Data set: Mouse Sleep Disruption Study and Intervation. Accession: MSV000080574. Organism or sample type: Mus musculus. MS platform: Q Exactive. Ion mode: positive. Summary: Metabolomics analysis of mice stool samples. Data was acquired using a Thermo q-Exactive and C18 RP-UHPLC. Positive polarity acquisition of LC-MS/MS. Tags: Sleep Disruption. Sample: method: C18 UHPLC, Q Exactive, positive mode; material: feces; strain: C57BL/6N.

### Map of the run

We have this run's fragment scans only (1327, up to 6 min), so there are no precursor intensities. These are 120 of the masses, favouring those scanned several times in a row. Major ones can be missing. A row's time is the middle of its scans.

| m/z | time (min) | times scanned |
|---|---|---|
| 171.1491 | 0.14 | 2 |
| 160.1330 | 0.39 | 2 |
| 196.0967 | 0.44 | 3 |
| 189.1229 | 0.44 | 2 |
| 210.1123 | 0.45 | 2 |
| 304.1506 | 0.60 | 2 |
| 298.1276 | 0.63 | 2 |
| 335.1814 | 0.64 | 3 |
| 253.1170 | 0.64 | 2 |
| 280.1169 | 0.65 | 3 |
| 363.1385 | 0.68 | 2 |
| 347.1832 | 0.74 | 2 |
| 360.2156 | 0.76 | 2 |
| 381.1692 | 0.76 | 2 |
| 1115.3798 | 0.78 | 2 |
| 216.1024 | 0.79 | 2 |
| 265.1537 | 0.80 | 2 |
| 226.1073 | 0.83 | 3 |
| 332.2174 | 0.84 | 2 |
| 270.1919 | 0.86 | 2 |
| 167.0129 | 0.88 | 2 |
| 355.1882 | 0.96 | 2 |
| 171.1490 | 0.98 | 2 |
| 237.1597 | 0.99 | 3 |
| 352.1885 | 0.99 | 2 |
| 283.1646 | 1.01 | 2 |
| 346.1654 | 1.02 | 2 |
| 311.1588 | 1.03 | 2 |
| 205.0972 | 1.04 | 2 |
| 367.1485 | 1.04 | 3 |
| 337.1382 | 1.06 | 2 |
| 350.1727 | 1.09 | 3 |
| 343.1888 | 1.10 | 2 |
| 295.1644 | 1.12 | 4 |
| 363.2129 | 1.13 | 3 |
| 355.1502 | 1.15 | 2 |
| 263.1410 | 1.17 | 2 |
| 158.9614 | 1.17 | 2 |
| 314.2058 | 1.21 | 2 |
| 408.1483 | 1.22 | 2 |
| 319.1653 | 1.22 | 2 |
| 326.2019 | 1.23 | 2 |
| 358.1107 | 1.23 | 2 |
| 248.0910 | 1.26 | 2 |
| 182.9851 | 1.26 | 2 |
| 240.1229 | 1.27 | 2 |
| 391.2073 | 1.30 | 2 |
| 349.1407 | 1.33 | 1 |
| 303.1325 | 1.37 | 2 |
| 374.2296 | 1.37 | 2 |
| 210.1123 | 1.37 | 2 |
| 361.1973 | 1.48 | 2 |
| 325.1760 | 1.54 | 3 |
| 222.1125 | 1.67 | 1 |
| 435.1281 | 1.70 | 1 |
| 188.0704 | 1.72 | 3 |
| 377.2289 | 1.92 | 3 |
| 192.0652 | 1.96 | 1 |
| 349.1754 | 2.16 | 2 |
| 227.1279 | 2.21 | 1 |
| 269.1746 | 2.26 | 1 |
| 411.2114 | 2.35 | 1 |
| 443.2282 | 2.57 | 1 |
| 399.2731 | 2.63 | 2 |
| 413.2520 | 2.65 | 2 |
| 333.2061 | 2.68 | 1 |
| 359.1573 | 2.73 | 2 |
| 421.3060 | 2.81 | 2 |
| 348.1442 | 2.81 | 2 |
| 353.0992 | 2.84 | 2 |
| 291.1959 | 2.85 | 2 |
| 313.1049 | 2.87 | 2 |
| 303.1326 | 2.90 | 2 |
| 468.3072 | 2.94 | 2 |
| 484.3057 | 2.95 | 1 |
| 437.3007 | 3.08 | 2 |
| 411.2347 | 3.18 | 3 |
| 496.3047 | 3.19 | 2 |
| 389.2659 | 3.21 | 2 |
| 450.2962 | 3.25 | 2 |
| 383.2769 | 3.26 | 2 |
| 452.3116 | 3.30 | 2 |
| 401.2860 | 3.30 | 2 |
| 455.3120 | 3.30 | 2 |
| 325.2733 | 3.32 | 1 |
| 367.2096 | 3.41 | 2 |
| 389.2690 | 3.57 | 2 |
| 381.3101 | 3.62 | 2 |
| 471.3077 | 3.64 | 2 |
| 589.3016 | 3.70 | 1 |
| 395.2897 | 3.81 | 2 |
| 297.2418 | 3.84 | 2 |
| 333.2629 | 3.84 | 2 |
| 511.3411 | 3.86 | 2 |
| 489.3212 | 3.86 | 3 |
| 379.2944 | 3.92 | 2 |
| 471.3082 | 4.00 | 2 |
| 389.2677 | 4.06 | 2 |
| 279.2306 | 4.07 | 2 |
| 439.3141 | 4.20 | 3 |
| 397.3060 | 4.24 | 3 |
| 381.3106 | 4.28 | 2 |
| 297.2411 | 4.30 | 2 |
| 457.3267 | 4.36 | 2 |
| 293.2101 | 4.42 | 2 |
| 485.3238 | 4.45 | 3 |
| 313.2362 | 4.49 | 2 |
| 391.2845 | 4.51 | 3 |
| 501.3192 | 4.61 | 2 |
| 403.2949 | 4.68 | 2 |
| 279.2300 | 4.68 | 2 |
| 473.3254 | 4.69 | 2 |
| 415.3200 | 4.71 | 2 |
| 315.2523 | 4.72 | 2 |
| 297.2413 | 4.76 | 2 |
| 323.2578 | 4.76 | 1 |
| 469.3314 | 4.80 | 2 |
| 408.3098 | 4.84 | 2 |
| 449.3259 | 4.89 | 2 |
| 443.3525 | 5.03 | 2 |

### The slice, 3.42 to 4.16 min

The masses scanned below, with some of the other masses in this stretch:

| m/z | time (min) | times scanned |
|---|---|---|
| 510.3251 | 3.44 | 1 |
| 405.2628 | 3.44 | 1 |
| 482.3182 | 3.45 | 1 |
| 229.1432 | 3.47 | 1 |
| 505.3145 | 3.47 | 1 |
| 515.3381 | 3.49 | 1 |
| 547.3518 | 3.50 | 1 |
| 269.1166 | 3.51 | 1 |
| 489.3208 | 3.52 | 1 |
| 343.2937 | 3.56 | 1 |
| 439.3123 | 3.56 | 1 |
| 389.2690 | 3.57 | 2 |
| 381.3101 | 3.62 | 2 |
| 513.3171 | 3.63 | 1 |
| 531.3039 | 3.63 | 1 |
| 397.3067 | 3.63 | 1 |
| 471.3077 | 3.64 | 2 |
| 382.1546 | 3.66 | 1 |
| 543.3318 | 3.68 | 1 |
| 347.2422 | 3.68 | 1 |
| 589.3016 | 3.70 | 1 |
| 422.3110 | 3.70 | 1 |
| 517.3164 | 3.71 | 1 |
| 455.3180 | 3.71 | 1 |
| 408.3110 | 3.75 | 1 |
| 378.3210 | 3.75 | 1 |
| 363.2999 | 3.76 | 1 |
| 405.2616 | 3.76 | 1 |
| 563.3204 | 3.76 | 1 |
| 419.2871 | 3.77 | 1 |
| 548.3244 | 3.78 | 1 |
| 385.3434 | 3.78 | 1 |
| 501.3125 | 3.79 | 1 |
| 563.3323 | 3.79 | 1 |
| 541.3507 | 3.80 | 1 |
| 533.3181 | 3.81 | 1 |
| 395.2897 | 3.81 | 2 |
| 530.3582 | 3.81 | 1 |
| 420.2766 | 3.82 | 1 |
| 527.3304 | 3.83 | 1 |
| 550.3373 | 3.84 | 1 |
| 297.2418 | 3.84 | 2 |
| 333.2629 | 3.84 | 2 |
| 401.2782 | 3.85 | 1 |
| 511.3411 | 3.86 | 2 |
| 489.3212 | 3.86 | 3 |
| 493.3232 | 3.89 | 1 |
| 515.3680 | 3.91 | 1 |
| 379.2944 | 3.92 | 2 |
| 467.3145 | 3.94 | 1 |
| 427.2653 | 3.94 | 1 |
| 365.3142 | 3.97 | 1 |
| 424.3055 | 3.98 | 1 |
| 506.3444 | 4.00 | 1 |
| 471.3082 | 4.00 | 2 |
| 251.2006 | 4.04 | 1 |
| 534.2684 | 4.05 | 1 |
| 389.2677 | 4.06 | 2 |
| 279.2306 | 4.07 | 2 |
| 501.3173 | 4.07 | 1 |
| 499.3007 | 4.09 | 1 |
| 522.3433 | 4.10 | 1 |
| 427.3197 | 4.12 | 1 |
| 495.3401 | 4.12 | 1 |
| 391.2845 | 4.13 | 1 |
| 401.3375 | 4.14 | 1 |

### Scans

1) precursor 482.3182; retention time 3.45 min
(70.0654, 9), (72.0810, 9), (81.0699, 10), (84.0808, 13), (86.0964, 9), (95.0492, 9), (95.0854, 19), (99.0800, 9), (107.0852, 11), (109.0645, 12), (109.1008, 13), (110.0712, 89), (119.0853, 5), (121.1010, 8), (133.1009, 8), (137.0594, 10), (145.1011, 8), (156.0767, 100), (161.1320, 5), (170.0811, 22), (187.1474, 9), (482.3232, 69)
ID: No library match. Candidate ion formulas, none certain: C25H44N3O6+, score 0.12. Small ions: 161.1320 C12H17+, 145.1011 C11H13+, 133.1009 C10H13+, 121.1010 C9H13+, 119.0853 C9H11+, 109.1008 C8H13+, 107.0852 C8H11+, 95.0854 C7H11+, 86.0964 C5H12N+, 84.0808 C5H10N+, 81.0699 C6H9+, 72.0810 C4H10N+, 70.0654 C4H8N+.

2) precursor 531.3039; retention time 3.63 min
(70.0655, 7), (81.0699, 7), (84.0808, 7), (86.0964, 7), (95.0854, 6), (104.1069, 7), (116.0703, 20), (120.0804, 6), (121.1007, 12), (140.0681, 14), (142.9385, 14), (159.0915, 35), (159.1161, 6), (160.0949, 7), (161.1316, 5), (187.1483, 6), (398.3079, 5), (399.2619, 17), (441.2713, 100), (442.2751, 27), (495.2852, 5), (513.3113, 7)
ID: Ion C27H44N2NaO7+, likely [M+Na]+ of C27H44N2O7; structure open. Another ion of the same compound would help confirm this. Confidence 0.72.
Annotated peaks:
  70.0655 = C4H8N+
  81.0699 = C6H9+
  84.0808 = C5H10N+
  86.0964 = C5H12N+
  95.0854 = C7H11+
  104.1069 = C5H14NO+
  116.0703 = C5H10NO2+
  120.0804 = C8H10N+
  121.1007 = C9H13+
  140.0681 = C5H11NNaO2+
  159.0915 = C10H11N2+
  159.1161 = C12H15+
  161.1316 = C12H17+
  187.1483 = C14H19+
  398.3079 = C26H40NO2+ (loss of CH4NNaO5)
  399.2619 = C22H36N2NaO3+ (loss of C5H8O4)

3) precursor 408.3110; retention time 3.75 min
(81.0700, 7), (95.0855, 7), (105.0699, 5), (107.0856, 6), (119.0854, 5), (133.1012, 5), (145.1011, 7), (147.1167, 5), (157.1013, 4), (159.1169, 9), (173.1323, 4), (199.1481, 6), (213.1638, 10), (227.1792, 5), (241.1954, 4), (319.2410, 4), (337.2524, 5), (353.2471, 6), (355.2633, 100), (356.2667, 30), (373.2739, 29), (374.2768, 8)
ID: Tentatively 7alpha-hydroxy-3-oxo-5beta-cholan-24-oate, CC(CCC(=O)O)C1CCC2C3C(O)CC4CC(=O)CCC4(C)C3CCC12C or a related isomer (C24H38O4, [M+NH4]+). Confidence 0.68. Class: Steroids and steroid derivatives.
Annotated peaks:
  81.0700 = C6H9+
  95.0855 = C7H11+
  105.0699 = C8H9+
  107.0856 = C8H11+
  119.0854 = C9H11+
  133.1012 = C10H13+
  145.1011 = C11H13+
  147.1167 = C11H15+
  157.1013 = C12H13+
  159.1169 = C12H15+
  173.1323 = C13H17+
  199.1481 = C15H19+
  213.1638 = C16H21+
  319.2410 = C24H31+
  337.2524 = C24H33O+
  355.2633 = C24H35O2+ (loss of 2 H2O + NH3)
  373.2739 = C24H37O3+ (loss of H2O + NH3)

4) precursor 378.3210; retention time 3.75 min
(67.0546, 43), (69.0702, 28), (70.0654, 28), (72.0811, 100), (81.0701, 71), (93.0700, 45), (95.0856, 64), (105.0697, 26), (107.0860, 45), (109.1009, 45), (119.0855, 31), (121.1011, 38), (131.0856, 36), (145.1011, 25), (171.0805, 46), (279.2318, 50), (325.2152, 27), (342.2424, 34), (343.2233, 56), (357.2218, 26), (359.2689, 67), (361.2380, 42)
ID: Ion formula probably C20H44NO5+. This scan alone may not settle the call. Confidence 0.76.
Annotated peaks:
  67.0546 = C5H7+
  69.0702 = C5H9+
  81.0701 = C6H9+
  93.0700 = C7H9+
  95.0856 = C7H11+
  105.0697 = C8H9+
  107.0860 = C8H11+
  109.1009 = C8H13+
  119.0855 = C9H11+
  121.1011 = C9H13+
  131.0856 = C10H11+
  145.1011 = C11H13+
  279.2318 = C18H31O2+

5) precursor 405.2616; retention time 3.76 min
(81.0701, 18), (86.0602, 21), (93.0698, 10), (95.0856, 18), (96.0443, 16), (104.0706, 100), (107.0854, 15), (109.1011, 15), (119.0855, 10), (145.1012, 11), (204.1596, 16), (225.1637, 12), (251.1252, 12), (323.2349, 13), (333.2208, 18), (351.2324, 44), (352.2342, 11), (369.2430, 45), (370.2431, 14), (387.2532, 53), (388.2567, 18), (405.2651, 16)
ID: Ion formula C24H37O5+; adduct and structure open. Confidence 1.00. Class: Steroids and steroid derivatives.
Annotated peaks:
  81.0701 = C6H9+
  93.0698 = C7H9+
  95.0856 = C7H11+
  107.0854 = C8H11+
  109.1011 = C8H13+
  119.0855 = C9H11+
  145.1012 = C11H13+
  225.1637 = C17H21+ (loss of C7H16O5)
  323.2349 = C23H31O+
  333.2208 = C24H29O+
  351.2324 = C24H31O2+ (loss of 3 H2O)
  369.2430 = C24H33O3+ (loss of 2 H2O)
  387.2532 = C24H35O4+ (loss of H2O)
  405.2651 = precursor

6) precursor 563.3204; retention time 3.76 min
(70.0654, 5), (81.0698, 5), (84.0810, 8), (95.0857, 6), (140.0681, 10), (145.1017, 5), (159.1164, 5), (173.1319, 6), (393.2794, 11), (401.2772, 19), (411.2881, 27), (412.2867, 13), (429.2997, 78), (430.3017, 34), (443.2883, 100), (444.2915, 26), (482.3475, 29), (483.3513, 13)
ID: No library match. No formula scored well. Small ions: 173.1319 C13H17+, 159.1164 C12H15+, 145.1017 C11H13+, 95.0857 C7H11+, 84.0810 C5H10N+, 81.0698 C6H9+, 70.0654 C4H8N+.

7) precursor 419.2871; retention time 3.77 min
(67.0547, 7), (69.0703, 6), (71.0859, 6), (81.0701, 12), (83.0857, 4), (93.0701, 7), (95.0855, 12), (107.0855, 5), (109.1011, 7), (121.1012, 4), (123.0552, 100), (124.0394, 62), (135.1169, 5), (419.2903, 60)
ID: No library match. Candidate ion formulas, none certain: C24H39N2O4+, score 0.11. Small ions: 109.1011 C8H13+, 107.0855 C8H11+, 95.0855 C7H11+, 93.0701 C7H9+, 81.0701 C6H9+, 71.0859 C5H11+, 69.0703 C5H9+, 67.0547 C5H7+.

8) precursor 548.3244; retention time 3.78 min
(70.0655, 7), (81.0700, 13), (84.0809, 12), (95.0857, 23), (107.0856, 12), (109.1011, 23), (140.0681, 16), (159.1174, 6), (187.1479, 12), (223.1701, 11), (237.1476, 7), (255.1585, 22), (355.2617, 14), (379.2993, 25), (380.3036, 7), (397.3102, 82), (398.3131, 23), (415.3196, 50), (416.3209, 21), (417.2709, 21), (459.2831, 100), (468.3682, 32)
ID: Ion formula C27H50NO8S+; adduct and structure open. Confidence 0.94. Class: Steroids and steroid derivatives. This scan alone may not settle the call.
Annotated peaks:
  81.0700 = C6H9+
  95.0857 = C7H11+
  107.0856 = C8H11+
  109.1011 = C8H13+
  159.1174 = C12H15+
  187.1479 = C14H19+
  223.1701 = C14H23O2+
  237.1476 = C14H21O3+
  255.1585 = C14H23O4+
  355.2617 = C24H35O2+
  397.3102 = C24H45O2S+ (loss of C3H5NO6)
  468.3682 = C27H50NO5+ (loss of SO3)

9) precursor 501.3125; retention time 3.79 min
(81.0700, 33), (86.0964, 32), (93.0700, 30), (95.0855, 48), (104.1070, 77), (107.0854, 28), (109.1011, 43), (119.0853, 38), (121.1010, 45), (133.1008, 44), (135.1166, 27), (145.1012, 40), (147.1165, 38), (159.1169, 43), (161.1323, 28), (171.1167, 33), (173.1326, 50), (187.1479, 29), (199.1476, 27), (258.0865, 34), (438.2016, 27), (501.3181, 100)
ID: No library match. No formula scored well. Small ions: 173.1326 C13H17+, 171.1167 C13H15+, 161.1323 C12H17+, 159.1169 C12H15+, 147.1165 C11H15+, 145.1012 C11H13+, 135.1166 C10H15+, 133.1008 C10H13+, 121.1010 C9H13+, 119.0853 C9H11+, 109.1011 C8H13+, 107.0854 C8H11+, 104.1070 C5H14NO+, 95.0855 C7H11+, 93.0700 C7H9+, 86.0964 C5H12N+, 81.0700 C6H9+.

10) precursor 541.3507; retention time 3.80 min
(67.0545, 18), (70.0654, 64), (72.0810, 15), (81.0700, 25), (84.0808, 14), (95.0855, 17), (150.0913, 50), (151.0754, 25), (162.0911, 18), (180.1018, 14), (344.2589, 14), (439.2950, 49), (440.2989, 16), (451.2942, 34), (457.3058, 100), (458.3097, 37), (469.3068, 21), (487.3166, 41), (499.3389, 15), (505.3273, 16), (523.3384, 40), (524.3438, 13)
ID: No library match. Candidate ion formulas, none certain: C25H53N2O8S+, score 0.23; C28H49N2O8+, score 0.15. Mass differences fit H2O to 523.3384, C2H2O to 499.3389. Small ions: 95.0855 C7H11+, 84.0808 C5H10N+, 81.0700 C6H9+, 72.0810 C4H10N+, 70.0654 C4H8N+, 67.0545 C5H7+.

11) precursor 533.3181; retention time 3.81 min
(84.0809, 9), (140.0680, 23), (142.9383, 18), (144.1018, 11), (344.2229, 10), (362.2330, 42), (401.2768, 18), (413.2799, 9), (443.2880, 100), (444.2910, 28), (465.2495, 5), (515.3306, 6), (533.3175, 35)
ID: Ion formula probably C27H46N2NaO7+. Another ion of the same compound would help confirm this. Confidence 0.60.
Annotated peaks:
  84.0809 = C5H10N+
  140.0680 = C5H11NNaO2+
  144.1018 = C7H14NO2+
  344.2229 = C21H30NO3+
  362.2330 = C21H32NO4+ (loss of C6H14NNaO3)
  401.2768 = C22H38N2NaO3+ (loss of C5H8O4)
  533.3175 = precursor

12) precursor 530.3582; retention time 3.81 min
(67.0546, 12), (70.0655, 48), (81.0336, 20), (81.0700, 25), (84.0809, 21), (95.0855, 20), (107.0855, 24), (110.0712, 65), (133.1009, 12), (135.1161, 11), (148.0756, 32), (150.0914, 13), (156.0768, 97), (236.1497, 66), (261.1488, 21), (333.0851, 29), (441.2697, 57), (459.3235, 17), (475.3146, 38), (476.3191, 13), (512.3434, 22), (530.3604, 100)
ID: Tentatively His-CDCA, CC(CCC(=O)NC(Cc1cnc[nH]1)C(=O)O)C1CCC2C3C(O)CC4CC(O)CCC4(C)C3CCC12C or a related isomer (C30H47N3O5, [M+H]+). Confidence 0.55.
Annotated peaks:
  67.0546 = C5H7+
  70.0655 = C4H8N+
  81.0336 = C5H5O+
  81.0700 = C6H9+
  84.0809 = C5H10N+
  95.0855 = C7H11+
  107.0855 = C8H11+
  110.0712 = C5H8N3+
  133.1009 = C10H13+
  135.1161 = C10H15+
  148.0756 = C9H10NO+
  150.0914 = C9H12NO+
  156.0768 = C6H10N3O2+
  236.1497 = C10H22NO5+
  261.1488 = C16H21O3+
  459.3235 = C27H43N2O4+ (loss of C3H5NO)
  475.3146 = C27H43N2O5+ (loss of C3H5N)
  530.3604 = precursor

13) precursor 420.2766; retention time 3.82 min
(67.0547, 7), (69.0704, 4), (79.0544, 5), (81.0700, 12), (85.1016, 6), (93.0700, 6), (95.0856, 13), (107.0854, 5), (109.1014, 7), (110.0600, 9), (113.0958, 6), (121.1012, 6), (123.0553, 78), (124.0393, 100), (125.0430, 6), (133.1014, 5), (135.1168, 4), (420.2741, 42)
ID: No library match. No formula scored well. Small ions: 121.1012 C9H13+, 109.1014 C8H13+, 95.0856 C7H11+, 93.0700 C7H9+, 85.1016 C6H13+, 81.0700 C6H9+, 67.0547 C5H7+.

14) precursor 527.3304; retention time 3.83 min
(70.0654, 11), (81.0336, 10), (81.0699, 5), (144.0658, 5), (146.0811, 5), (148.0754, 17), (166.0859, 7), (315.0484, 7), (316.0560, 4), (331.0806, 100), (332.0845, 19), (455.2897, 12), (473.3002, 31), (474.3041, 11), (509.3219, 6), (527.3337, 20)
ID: Ion formula probably C27H47N2O8+. This scan alone may not settle the call. Much of the strong signal is not assigned to this ion.

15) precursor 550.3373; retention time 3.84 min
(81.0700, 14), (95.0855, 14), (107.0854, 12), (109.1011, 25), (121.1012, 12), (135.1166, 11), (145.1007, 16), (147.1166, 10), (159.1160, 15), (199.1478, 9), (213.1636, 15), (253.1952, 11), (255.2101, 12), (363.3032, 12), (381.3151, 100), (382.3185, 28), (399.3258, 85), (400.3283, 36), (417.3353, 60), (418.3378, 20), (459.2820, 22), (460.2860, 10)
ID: Ion formula C27H52NO8S+; adduct and structure open. Confidence 0.97. Class: Steroids and steroid derivatives.
Annotated peaks:
  81.0700 = C6H9+
  95.0855 = C7H11+
  107.0854 = C8H11+
  109.1011 = C8H13+
  121.1012 = C9H13+
  135.1166 = C10H15+
  145.1007 = C11H13+
  147.1166 = C11H15+
  159.1160 = C12H15+
  199.1478 = C15H19+
  213.1636 = C16H21+
  253.1952 = C19H25+
  255.2101 = C19H27+
  399.3258 = C24H47O2S+ (loss of C3H5NO6)

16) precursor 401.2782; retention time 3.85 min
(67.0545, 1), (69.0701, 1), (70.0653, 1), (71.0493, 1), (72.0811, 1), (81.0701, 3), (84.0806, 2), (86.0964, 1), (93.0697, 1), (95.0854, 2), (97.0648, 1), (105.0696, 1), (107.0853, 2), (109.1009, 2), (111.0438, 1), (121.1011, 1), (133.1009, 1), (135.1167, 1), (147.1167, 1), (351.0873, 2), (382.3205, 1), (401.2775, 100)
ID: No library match. Candidate ion formulas, none certain: C24H37N2O3+, score 0.19. Small ions: 147.1167 C11H15+, 135.1167 C10H15+, 133.1009 C10H13+, 121.1011 C9H13+, 109.1009 C8H13+, 107.0853 C8H11+, 105.0696 C8H9+, 95.0854 C7H11+, 93.0697 C7H9+, 86.0964 C5H12N+, 84.0806 C5H10N+, 81.0701 C6H9+, 72.0811 C4H10N+, 70.0653 C4H8N+, 69.0701 C5H9+, 67.0545 C5H7+.

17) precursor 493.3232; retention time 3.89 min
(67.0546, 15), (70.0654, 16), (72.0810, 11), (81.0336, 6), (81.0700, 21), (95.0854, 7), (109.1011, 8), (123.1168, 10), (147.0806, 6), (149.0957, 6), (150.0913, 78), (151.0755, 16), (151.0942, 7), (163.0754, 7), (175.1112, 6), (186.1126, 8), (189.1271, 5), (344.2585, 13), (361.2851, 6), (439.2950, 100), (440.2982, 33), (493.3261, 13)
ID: Ion formula probably C27H45N2O6+. Confidence 0.78.
Annotated peaks:
  67.0546 = C5H7+
  70.0654 = C4H8N+
  72.0810 = C4H10N+
  81.0336 = C5H5O+
  81.0700 = C6H9+
  95.0854 = C7H11+
  109.1011 = C8H13+
  123.1168 = C9H15+
  147.0806 = C10H11O+
  149.0957 = C10H13O+
  150.0913 = C9H12NO+
  151.0755 = C9H11O2+
  163.0754 = C10H11O2+
  175.1112 = C12H15O+
  186.1126 = C9H16NO3+
  189.1271 = C13H17O+
  344.2585 = C22H34NO2+ (loss of C5H11NO4)
  361.2851 = C22H37N2O2+ (loss of C5H8O4)
  439.2950 = C27H39N2O3+ (loss of 3 H2O)
  493.3261 = precursor

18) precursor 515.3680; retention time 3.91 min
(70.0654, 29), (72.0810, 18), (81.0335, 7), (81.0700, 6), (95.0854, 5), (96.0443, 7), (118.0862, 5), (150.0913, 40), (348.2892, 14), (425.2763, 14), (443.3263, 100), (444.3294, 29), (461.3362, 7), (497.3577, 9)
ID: Ion C27H51N2O7+, likely [M+H]+ of C27H50N2O7; structure open. Confidence 0.88.
Annotated peaks:
  70.0654 = C4H8N+
  72.0810 = C4H10N+
  81.0335 = C5H5O+
  81.0700 = C6H9+
  95.0854 = C7H11+
  96.0443 = C5H6NO+
  118.0862 = C5H12NO2+
  150.0913 = C9H12NO+
  348.2892 = C22H38NO2+ (loss of C5H13NO5)
  425.2763 = C23H39NO6+•
  443.3263 = C27H43N2O3+
  461.3362 = C27H45N2O4+ (loss of 3 H2O)
  497.3577 = C27H49N2O6+ (loss of H2O)

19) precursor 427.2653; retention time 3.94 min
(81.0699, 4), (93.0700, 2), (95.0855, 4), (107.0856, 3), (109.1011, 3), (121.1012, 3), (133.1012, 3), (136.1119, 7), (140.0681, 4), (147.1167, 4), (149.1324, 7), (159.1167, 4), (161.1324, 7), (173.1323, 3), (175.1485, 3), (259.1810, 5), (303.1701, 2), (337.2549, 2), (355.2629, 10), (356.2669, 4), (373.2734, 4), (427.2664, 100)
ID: Ion formula probably C21H40NaO7+. Another ion of the same compound would help confirm this. Confidence 0.71.
Annotated peaks:
  81.0699 = C6H9+
  93.0700 = C7H9+
  95.0855 = C7H11+
  107.0856 = C8H11+
  109.1011 = C8H13+
  121.1012 = C9H13+
  133.1012 = C10H13+
  147.1167 = C11H15+
  149.1324 = C11H17+
  159.1167 = C12H15+
  161.1324 = C12H17+
  173.1323 = C13H17+
  175.1485 = C13H19+
  427.2664 = precursor

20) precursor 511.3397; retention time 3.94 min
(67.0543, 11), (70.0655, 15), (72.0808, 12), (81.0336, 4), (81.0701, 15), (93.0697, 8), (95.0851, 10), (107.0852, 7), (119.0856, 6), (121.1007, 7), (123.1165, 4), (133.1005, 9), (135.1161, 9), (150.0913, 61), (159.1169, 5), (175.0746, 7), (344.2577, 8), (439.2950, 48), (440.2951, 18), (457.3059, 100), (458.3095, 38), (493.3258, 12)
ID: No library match. Candidate ion formulas, none certain: C27H47N2O7+, score 0.23. Small ions: 159.1169 C12H15+, 121.1007 C9H13+, 119.0856 C9H11+, 107.0852 C8H11+, 95.0851 C7H11+, 93.0697 C7H9+, 81.0701 C6H9+, 72.0808 C4H10N+, 70.0655 C4H8N+, 67.0543 C5H7+.

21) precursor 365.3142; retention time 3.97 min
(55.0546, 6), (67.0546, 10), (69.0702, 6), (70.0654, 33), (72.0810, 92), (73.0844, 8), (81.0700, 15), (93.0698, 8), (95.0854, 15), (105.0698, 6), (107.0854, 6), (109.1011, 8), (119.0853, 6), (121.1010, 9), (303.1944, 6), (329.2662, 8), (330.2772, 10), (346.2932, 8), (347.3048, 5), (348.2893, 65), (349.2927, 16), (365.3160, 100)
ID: A weak lead: FA 18:3;O amide of putrescine, C22H40N2O2, [M+H]+. Confidence 0.84.
Annotated peaks:
  55.0546 = C4H7+
  67.0546 = C5H7+
  69.0702 = C5H9+
  70.0654 = C4H8N+
  72.0810 = C4H10N+
  81.0700 = C6H9+
  93.0698 = C7H9+
  95.0854 = C7H11+
  105.0698 = C8H9+
  107.0854 = C8H11+
  109.1011 = C8H13+
  119.0853 = C9H11+
  121.1010 = C9H13+
  330.2772 = C22H36NO+ (loss of H2O + NH3)
  347.3048 = C22H39N2O+ (loss of H2O)
  348.2893 = C22H38NO2+ (loss of NH3)
  365.3160 = precursor

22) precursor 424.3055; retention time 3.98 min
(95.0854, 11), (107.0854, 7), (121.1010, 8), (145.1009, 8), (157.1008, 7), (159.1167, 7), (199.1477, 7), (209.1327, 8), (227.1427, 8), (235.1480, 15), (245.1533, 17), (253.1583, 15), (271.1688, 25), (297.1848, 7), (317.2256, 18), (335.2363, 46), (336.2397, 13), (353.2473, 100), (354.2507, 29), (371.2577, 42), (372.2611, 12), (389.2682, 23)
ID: [M+NH4]+ of C24H38O5; best candidate, uncertain: 7-Ketodeoxycholic acid, CC(CCC(=O)O)C1CCC2C3C(=O)CC4CC(O)CCC4(C)C3CC(O)C12C. Confidence 0.66. Class: Steroids and steroid derivatives.
Candidates for C24H38O5 [M+NH4]+, with the chance of each:
  7-Ketodeoxycholic acid, CC(CCC(=O)O)C1CCC2C3C(=O)CC4CC(O)CCC4(C)C3CC(O)C12C 0.66
  other 0.34
Annotated peaks:
  95.0854 = C7H11+
  107.0854 = C8H11+
  121.1010 = C9H13+
  145.1009 = C11H13+
  157.1008 = C12H13+
  159.1167 = C12H15+
  199.1477 = C15H19+
  209.1327 = C16H17+
  227.1427 = C16H19O+
  335.2363 = C24H31O+
  353.2473 = C24H33O2+
  371.2577 = C24H35O3+ (loss of 2 H2O + NH3)
  389.2682 = C24H37O4+ (loss of H2O + NH3)

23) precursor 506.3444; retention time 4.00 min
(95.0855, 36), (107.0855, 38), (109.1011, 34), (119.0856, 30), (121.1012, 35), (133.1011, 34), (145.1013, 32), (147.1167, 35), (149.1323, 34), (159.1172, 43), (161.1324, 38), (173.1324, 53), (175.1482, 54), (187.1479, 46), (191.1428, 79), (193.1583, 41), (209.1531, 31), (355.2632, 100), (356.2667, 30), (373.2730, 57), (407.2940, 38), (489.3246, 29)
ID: Ion C29H48NO6+, likely [M+NH4]+ of C29H44O6; structure open. Confidence 0.88.
Annotated peaks:
  95.0855 = C7H11+
  107.0855 = C8H11+
  109.1011 = C8H13+
  119.0856 = C9H11+
  121.1012 = C9H13+
  133.1011 = C10H13+
  145.1013 = C11H13+
  147.1167 = C11H15+
  149.1323 = C11H17+
  159.1172 = C12H15+
  161.1324 = C12H17+
  173.1324 = C13H17+
  175.1482 = C13H19+
  187.1479 = C14H19+
  191.1428 = C13H19O+
  193.1583 = C13H21O+
  209.1531 = C13H21O2+
  355.2632 = C24H35O2+ (loss of C5H13NO4)
  373.2730 = C24H37O3+ (loss of C5H11NO3)
  407.2940 = C28H39O2+

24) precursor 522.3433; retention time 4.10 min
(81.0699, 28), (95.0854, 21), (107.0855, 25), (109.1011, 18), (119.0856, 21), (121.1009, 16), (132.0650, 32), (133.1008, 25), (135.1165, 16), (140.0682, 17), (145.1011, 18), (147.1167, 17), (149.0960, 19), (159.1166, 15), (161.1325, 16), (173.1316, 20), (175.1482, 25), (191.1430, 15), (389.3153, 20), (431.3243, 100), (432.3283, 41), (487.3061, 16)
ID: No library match. Candidate ion formulas, none certain: C29H48NO7+, score 0.39. Mass differences fit H2O + NH3 to 487.3061. Small ions: 161.1325 C12H17+, 159.1166 C12H15+, 147.1167 C11H15+, 145.1011 C11H13+, 135.1165 C10H15+, 133.1008 C10H13+, 132.0650 C5H10NO3+, 121.1009 C9H13+, 119.0856 C9H11+, 109.1011 C8H13+, 107.0855 C8H11+, 95.0854 C7H11+, 81.0699 C6H9+.

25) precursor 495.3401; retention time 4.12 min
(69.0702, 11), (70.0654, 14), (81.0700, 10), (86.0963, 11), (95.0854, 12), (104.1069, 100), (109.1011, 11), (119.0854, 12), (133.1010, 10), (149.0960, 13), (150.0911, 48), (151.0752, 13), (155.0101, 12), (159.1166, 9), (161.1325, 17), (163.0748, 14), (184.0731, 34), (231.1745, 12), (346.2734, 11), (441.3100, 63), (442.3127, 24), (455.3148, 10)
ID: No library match. Candidate ion formulas, none certain: C27H47N2O6+, score 0.14. Mass differences fit 3 H2O to 441.3100. Small ions: 161.1325 C12H17+, 159.1166 C12H15+, 133.1010 C10H13+, 119.0854 C9H11+, 109.1011 C8H13+, 104.1069 C5H14NO+, 95.0854 C7H11+, 86.0963 C5H12N+, 81.0700 C6H9+, 70.0654 C4H8N+, 69.0702 C5H9+.

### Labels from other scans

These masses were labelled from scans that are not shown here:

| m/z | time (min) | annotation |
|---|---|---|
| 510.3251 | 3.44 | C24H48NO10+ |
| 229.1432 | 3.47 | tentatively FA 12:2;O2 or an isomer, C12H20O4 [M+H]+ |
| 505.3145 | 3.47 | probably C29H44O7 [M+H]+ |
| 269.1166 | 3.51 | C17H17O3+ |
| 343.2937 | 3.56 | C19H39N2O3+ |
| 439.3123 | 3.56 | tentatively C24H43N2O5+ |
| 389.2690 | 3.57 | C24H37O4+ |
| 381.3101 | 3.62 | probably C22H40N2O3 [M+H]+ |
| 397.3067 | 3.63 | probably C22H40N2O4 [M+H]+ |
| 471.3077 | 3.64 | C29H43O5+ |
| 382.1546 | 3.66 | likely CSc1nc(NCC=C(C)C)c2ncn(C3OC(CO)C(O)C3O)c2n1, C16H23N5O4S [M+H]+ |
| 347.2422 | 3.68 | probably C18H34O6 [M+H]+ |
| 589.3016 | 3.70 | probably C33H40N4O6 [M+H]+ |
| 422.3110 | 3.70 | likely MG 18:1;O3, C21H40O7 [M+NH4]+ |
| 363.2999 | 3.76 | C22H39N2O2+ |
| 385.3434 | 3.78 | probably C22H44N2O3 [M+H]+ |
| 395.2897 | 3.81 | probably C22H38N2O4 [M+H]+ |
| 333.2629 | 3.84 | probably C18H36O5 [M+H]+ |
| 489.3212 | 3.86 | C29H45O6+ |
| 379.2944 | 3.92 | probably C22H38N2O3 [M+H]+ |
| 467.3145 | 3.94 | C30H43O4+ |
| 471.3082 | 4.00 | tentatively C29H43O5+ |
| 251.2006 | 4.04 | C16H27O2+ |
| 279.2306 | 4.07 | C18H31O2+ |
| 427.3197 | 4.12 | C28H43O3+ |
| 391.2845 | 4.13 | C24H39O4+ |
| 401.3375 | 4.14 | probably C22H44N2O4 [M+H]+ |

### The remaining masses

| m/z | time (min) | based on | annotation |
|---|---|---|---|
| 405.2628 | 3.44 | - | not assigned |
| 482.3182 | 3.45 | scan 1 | not assigned |
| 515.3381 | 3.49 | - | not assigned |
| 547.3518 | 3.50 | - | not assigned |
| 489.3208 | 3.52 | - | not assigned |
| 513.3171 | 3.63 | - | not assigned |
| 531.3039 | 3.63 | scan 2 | probably C27H44N2O7 [M+Na]+ |
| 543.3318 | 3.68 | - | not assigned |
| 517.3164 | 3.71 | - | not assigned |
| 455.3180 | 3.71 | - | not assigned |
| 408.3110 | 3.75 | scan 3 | tentatively 7alpha-hydroxy-3-oxo-5beta-cholan-24-oate or an isomer, C24H38O4 [M+NH4]+ |
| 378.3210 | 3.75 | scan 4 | tentatively C20H44NO5+ |
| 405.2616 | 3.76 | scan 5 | C24H37O5+ |
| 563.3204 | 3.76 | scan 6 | not assigned |
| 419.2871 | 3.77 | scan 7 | not assigned |
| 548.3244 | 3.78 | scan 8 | probably C27H50NO8S+ |
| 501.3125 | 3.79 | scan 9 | not assigned |
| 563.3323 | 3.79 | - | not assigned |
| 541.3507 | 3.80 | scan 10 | not assigned |
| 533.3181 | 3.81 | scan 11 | tentatively C27H46N2NaO7+ |
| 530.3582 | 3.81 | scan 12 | tentatively His-CDCA or an isomer, C30H47N3O5 [M+H]+ |
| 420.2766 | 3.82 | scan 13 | not assigned |
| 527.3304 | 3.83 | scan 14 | tentatively C27H47N2O8+ (the spectrum may be mixed) |
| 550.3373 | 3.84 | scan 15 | C27H52NO8S+ |
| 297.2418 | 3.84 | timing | probably [M+H-2H2O]+ of the molecule that gives 333.2629 (C18H36O5) |
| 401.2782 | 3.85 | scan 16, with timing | probably [M+Na]+ of the molecule that gives 379.2944 (C22H38N2O3) |
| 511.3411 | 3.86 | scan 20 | not assigned |
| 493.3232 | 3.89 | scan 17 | tentatively C27H45N2O6+ |
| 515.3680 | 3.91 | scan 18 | probably C27H50N2O7 [M+H]+ |
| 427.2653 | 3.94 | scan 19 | tentatively C21H40NaO7+ |
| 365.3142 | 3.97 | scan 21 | tentatively FA 18:3;O amide of putrescine, C22H40N2O2 [M+H]+ |
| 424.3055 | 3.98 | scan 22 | tentatively 7-Ketodeoxycholic acid, C24H38O5 [M+NH4]+ |
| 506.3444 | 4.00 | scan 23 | probably C29H44O6 [M+NH4]+ |
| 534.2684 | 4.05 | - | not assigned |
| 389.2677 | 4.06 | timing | probably [M+H-H2O]+ of the molecule that gives 424.3055 (tentatively 7-Ketodeoxycholic acid) |
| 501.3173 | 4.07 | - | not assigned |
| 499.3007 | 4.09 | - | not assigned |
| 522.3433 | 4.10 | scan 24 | not assigned |
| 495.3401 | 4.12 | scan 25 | not assigned |

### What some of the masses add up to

- At 3.84 min, 2 masses probably come from one molecule, C18H36O5: 333.2629 [M+H]+ and 297.2418 [M+H-2H2O]+.
- At 3.92 min, 2 masses probably come from one molecule, C22H38N2O3: 379.2944 [M+H]+ and 401.2782 [M+Na]+.
- At 3.98 min, 2 masses probably come from one molecule, tentatively 7-Ketodeoxycholic acid (C24H38O5): 424.3055 [M+NH4]+ and 389.2677 [M+H-H2O]+.